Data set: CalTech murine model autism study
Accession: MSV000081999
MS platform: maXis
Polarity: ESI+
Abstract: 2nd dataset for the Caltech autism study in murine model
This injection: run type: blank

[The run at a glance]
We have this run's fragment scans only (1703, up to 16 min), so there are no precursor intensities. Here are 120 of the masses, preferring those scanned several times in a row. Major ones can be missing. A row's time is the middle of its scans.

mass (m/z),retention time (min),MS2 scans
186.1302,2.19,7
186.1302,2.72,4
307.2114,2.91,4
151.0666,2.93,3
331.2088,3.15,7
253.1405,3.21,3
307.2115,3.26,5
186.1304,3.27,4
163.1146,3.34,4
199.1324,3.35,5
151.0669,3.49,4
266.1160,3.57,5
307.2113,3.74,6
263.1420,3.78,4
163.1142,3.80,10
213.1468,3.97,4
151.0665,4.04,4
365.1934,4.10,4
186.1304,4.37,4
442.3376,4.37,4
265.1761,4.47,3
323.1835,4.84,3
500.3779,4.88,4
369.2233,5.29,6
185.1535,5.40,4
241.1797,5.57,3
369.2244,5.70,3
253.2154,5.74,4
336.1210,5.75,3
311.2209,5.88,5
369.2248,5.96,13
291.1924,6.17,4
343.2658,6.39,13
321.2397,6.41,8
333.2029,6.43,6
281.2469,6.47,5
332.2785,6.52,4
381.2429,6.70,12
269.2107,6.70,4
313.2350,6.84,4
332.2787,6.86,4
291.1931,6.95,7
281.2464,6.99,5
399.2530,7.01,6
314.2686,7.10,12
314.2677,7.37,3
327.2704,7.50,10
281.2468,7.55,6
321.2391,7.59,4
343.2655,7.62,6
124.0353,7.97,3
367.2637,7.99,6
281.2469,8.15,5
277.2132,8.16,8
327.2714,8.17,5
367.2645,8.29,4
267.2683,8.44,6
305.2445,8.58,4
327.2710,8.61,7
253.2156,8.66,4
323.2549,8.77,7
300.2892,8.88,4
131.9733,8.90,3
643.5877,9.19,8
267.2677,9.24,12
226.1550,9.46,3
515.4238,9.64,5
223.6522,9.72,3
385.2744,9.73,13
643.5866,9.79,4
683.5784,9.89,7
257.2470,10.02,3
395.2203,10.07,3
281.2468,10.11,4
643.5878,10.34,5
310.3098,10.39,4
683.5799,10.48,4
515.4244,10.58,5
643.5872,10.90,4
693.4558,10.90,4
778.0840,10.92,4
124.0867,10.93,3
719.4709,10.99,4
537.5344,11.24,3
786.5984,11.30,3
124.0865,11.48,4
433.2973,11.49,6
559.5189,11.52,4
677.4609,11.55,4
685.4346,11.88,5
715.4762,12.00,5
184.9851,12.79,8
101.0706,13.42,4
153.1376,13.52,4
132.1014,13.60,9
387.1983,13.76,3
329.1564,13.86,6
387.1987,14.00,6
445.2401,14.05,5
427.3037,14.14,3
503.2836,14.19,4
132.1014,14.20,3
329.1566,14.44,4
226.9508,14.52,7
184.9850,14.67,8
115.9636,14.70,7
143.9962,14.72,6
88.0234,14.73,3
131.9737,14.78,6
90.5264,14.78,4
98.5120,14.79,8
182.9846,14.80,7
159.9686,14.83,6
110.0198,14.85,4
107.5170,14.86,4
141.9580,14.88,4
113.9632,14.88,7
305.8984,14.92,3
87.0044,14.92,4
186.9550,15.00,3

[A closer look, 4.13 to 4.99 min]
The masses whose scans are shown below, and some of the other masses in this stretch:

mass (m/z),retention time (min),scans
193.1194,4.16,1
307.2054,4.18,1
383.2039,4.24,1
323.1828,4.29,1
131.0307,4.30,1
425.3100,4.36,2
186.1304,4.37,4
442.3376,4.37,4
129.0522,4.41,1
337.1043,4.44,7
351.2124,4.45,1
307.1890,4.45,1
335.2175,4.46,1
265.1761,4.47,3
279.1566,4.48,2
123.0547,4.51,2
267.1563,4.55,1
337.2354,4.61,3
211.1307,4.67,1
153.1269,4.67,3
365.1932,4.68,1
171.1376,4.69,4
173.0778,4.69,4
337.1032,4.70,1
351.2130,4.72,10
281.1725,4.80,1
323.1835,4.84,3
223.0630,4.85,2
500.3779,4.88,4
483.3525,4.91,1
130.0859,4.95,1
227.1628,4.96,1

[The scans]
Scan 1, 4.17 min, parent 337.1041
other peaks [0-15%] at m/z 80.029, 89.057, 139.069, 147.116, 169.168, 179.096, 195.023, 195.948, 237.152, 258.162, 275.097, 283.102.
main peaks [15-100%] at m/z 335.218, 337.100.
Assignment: Small ions: 169.168 C10H21N2+. No confident formula. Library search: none.

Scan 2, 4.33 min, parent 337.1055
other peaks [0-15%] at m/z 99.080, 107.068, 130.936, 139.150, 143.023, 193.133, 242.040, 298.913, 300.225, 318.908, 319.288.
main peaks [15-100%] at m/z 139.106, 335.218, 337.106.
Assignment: No confident formula. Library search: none.

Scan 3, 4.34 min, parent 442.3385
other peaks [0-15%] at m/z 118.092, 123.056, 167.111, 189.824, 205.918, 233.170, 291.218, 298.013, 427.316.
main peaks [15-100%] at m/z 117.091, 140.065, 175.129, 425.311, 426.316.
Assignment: Tentative composition C21H48NO8+. Another ion of the same compound would help confirm this.
Peaks: 117.091: C6H13O2+; 425.311: C21H45O8+

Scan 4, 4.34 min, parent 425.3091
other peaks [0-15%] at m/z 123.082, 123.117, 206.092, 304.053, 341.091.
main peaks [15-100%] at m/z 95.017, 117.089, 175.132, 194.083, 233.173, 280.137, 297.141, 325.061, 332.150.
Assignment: [M+H]+ of C21H44O8, probably PPG (7), CC(O)COC(C)COC(C)COC(C)COC(C)COC(C)COC(C)CO. Some main peaks are unassigned, so the spectrum may be mixed.

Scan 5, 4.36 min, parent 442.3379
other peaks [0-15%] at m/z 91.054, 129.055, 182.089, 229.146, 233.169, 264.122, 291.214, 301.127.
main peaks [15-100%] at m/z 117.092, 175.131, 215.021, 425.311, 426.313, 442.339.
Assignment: Comes out with scan 4, and together they fit one molecule, C21H44O8, as [M+H]+ there and [M+NH4]+ here. So this ion is probably C21H48NO8+.
Peaks: 91.054: C7H7+; 117.092: C6H13O2+; 129.055: C6H9O3+; 175.131: C9H19O3+; 425.311: C21H45O8+; 442.339: C21H48NO8+ precursor

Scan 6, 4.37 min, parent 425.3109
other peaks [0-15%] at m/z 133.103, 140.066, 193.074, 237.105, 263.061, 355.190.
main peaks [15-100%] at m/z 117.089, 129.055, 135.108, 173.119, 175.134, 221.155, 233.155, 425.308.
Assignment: Tentative composition C21H45O8+. This scan alone may not settle the call. Some main peaks are unassigned, so the spectrum may be mixed.

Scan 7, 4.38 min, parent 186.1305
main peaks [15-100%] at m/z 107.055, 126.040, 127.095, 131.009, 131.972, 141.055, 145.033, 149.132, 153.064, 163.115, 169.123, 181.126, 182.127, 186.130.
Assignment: No confident formula. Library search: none.

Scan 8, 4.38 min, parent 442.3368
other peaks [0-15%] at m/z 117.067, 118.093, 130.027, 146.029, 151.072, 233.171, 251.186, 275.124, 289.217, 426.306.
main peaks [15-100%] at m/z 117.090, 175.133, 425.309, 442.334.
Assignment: Appears at about the same time as scan 4, and the two masses fit one molecule, C21H44O8, as [M+H]+ there and [M+NH4]+ here. That would make the ion C21H48NO8+.
Peaks: 117.090: C6H13O2+; 175.133: C9H19O3+; 251.186: C12H27O5+; 425.309: C21H45O8+; 426.306: C20H44NO8+; 442.334: C21H48NO8+ precursor

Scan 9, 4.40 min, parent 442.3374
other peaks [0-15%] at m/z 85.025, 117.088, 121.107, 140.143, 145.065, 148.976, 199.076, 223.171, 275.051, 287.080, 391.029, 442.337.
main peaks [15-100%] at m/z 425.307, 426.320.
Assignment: Appears at about the same time as scan 4, and together they fit one molecule, C21H44O8, as [M+H]+ there and [M+NH4]+ here. So this ion is probably C21H48NO8+.
Peaks: 145.065: C10H9O+; 425.307: C21H45O8+; 442.337: C21H48NO8+ precursor

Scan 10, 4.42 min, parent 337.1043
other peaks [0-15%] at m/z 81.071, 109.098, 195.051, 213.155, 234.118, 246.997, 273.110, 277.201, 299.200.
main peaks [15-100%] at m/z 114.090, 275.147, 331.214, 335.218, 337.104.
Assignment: Tentative composition C18H18NaO5+. This spectrum alone may not be enough to confirm it. Some main peaks are unassigned, so the spectrum may be mixed.

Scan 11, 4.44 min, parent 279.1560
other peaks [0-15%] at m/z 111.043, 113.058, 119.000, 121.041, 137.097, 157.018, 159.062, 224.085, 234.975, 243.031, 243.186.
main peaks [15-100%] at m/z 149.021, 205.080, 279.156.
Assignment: Tentative composition C14H24NaO4+.
Peaks: 113.058: C4H10NaO2+; 137.097: C9H13O+; 149.021: C6H6NaO3+; 159.062: C5H12NaO4+; 279.156: C14H24NaO4+ precursor

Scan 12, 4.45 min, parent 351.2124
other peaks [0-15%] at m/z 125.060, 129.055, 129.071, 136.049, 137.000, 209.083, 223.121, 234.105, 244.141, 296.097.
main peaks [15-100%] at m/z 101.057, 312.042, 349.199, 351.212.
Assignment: Formula candidates: C15H31N2O7+ 0.09. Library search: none.

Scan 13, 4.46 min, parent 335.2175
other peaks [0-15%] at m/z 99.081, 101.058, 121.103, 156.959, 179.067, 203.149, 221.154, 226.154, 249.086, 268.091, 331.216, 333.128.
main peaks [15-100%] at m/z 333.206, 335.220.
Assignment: Tentative composition C18H32NaO4+. This spectrum alone may not be enough to confirm it.

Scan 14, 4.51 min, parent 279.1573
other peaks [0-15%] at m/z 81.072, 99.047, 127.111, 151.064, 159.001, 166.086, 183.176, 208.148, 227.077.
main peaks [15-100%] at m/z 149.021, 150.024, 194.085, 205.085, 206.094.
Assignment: Tentative composition C16H23O4+. This scan alone may not settle the call. Some main peaks are unassigned, so the spectrum may be mixed.

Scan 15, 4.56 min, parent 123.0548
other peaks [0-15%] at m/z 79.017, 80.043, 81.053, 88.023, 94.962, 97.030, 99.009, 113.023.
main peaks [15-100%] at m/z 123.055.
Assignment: Tentative composition C6H7N2O+.

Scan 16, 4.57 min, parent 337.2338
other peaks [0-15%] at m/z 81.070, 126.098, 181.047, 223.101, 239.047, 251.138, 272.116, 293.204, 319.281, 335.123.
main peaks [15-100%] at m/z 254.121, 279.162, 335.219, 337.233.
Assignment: Tentative composition C18H34NaO4+. This spectrum alone may not be enough to confirm it.

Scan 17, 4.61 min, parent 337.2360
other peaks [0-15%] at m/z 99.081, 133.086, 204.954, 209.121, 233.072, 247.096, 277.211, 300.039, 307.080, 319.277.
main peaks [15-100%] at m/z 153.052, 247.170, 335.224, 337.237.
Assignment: Tentative composition C20H33O4+.

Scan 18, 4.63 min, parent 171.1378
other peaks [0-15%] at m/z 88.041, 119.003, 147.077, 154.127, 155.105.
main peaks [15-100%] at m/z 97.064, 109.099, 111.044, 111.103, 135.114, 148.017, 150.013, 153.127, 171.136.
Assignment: Tentatively gamma-Decalactone, CCCCCCC1CCC(=O)O1 or a related isomer (C10H18O2, [M+H]+).

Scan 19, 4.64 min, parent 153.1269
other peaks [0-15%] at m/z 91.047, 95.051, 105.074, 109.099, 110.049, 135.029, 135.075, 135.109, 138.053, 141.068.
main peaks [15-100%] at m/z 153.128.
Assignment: C10H17O+; most likely C10H16O as [M+H]+. No structure assigned.

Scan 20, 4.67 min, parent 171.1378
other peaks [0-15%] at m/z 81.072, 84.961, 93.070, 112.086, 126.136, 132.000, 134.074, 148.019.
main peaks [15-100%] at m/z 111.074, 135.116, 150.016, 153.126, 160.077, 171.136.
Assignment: C10H19O2+; most likely C10H18O2 as [M+H]+. No structure assigned.
Ranked candidates for C10H18O2 [M+H]+: delta-Decalactone, CCCCCC1CCCC(=O)O1 (9%); 7-butan-2-yloxepan-2-one, CCC(C)C1CCCCC(=O)O1 (5%); gamma-Decalactone, CCCCCCC1CCC(=O)O1 (3%); other (83%)
Peaks: 93.070: C7H9+; 135.116: C10H15+; 153.126: C10H17O+; 171.136: C10H19O2+ precursor

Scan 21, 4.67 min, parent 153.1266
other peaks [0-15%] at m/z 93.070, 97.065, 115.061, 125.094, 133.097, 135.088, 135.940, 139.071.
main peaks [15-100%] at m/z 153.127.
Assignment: Composition C10H17O+; not identified further. This scan alone may not settle the call.

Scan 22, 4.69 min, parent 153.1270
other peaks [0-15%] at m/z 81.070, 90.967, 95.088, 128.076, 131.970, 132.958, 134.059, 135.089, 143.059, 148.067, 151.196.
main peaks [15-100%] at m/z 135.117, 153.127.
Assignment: C10H17O+; most likely C10H16O as [M+H]+. No structure assigned.

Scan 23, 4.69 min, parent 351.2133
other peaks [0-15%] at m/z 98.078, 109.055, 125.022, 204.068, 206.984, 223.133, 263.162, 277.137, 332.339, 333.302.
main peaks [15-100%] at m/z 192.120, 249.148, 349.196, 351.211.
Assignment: No confident formula. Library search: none.

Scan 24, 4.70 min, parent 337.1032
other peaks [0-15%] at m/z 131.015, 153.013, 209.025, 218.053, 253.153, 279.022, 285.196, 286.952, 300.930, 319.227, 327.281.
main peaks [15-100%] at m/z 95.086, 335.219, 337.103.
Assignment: Small ions: 95.086 C7H11+. No confident formula. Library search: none.

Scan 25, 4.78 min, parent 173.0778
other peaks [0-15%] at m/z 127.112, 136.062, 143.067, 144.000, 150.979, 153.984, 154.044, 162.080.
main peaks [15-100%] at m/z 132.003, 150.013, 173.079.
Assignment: Losses from the precursor: CH2O to 143.067. No confident formula. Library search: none.

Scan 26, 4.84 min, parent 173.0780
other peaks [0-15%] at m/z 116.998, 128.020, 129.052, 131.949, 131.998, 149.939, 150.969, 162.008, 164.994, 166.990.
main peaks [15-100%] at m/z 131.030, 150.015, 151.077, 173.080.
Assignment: Losses from the precursor: C3H6 to 131.030, C2H7N to 128.020. No confident formula. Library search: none.

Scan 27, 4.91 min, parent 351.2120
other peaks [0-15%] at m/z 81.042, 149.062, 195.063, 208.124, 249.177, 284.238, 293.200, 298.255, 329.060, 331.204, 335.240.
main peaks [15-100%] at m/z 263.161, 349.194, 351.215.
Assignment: Losses from the precursor: HF to 331.204. No confident formula. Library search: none.

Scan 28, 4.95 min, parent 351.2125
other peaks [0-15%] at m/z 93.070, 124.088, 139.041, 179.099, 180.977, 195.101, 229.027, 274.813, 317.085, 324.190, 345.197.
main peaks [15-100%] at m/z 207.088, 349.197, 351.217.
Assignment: Small ions: 93.070 C7H9+. No confident formula. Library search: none.

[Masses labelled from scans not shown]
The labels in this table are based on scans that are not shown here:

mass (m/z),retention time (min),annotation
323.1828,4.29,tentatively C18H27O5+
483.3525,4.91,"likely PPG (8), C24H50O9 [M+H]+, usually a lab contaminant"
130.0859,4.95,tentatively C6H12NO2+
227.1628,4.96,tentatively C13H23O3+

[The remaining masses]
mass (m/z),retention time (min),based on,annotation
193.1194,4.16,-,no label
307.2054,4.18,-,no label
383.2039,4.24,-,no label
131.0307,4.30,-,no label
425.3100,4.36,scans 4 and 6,"likely PPG (7), C21H44O8 [M+H]+ (the spectrum may be mixed), usually a lab contaminant"
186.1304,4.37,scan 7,no label
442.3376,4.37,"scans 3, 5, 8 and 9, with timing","probably [M+NH4]+ of the molecule that gives 425.3100 (likely PPG (7)), usually a lab contaminant"
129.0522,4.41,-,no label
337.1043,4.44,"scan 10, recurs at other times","tentatively C18H18NaO5+ (the spectrum may be mixed) (perhaps background, or a peak's tail)"
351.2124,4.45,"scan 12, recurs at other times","no label (perhaps background, or a peak's tail)"
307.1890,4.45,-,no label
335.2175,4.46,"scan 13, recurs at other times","tentatively C18H32NaO4+ (perhaps background, or a peak's tail)"
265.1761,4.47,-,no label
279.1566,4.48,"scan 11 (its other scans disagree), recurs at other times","tentatively C14H24NaO4+ (perhaps background, or a peak's tail)"
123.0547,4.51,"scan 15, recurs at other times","tentatively C6H7N2O+ (perhaps background, or a peak's tail)"
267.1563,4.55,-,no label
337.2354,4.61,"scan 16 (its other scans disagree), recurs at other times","tentatively C18H34NaO4+ (perhaps background, or a peak's tail)"
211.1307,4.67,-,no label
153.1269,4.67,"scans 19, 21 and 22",probably C10H16O [M+H]+
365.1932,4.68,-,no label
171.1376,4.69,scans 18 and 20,"tentatively gamma-Decalactone or an isomer, C10H18O2 [M+H]+"
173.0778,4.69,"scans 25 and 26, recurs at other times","no label (perhaps background, or a peak's tail)"
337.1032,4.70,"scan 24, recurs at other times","no label (perhaps background, or a peak's tail)"
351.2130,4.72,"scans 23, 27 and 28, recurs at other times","no label (perhaps background, or a peak's tail)"
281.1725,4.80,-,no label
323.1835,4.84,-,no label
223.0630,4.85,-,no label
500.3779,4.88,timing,"probably [M+NH4]+ of the molecule that gives 483.3525 (likely PPG (8)), usually a lab contaminant"

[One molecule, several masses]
- At 4.36 min, 2 masses probably come from one molecule, likely PPG (7) (C21H44O8), usually a lab contaminant: 425.3100 [M+H]+ and 442.3376 [M+NH4]+.
- At 4.91 min, 2 masses probably come from one molecule, likely PPG (8) (C24H50O9), usually a lab contaminant: 483.3525 [M+H]+ and 500.3779 [M+NH4]+.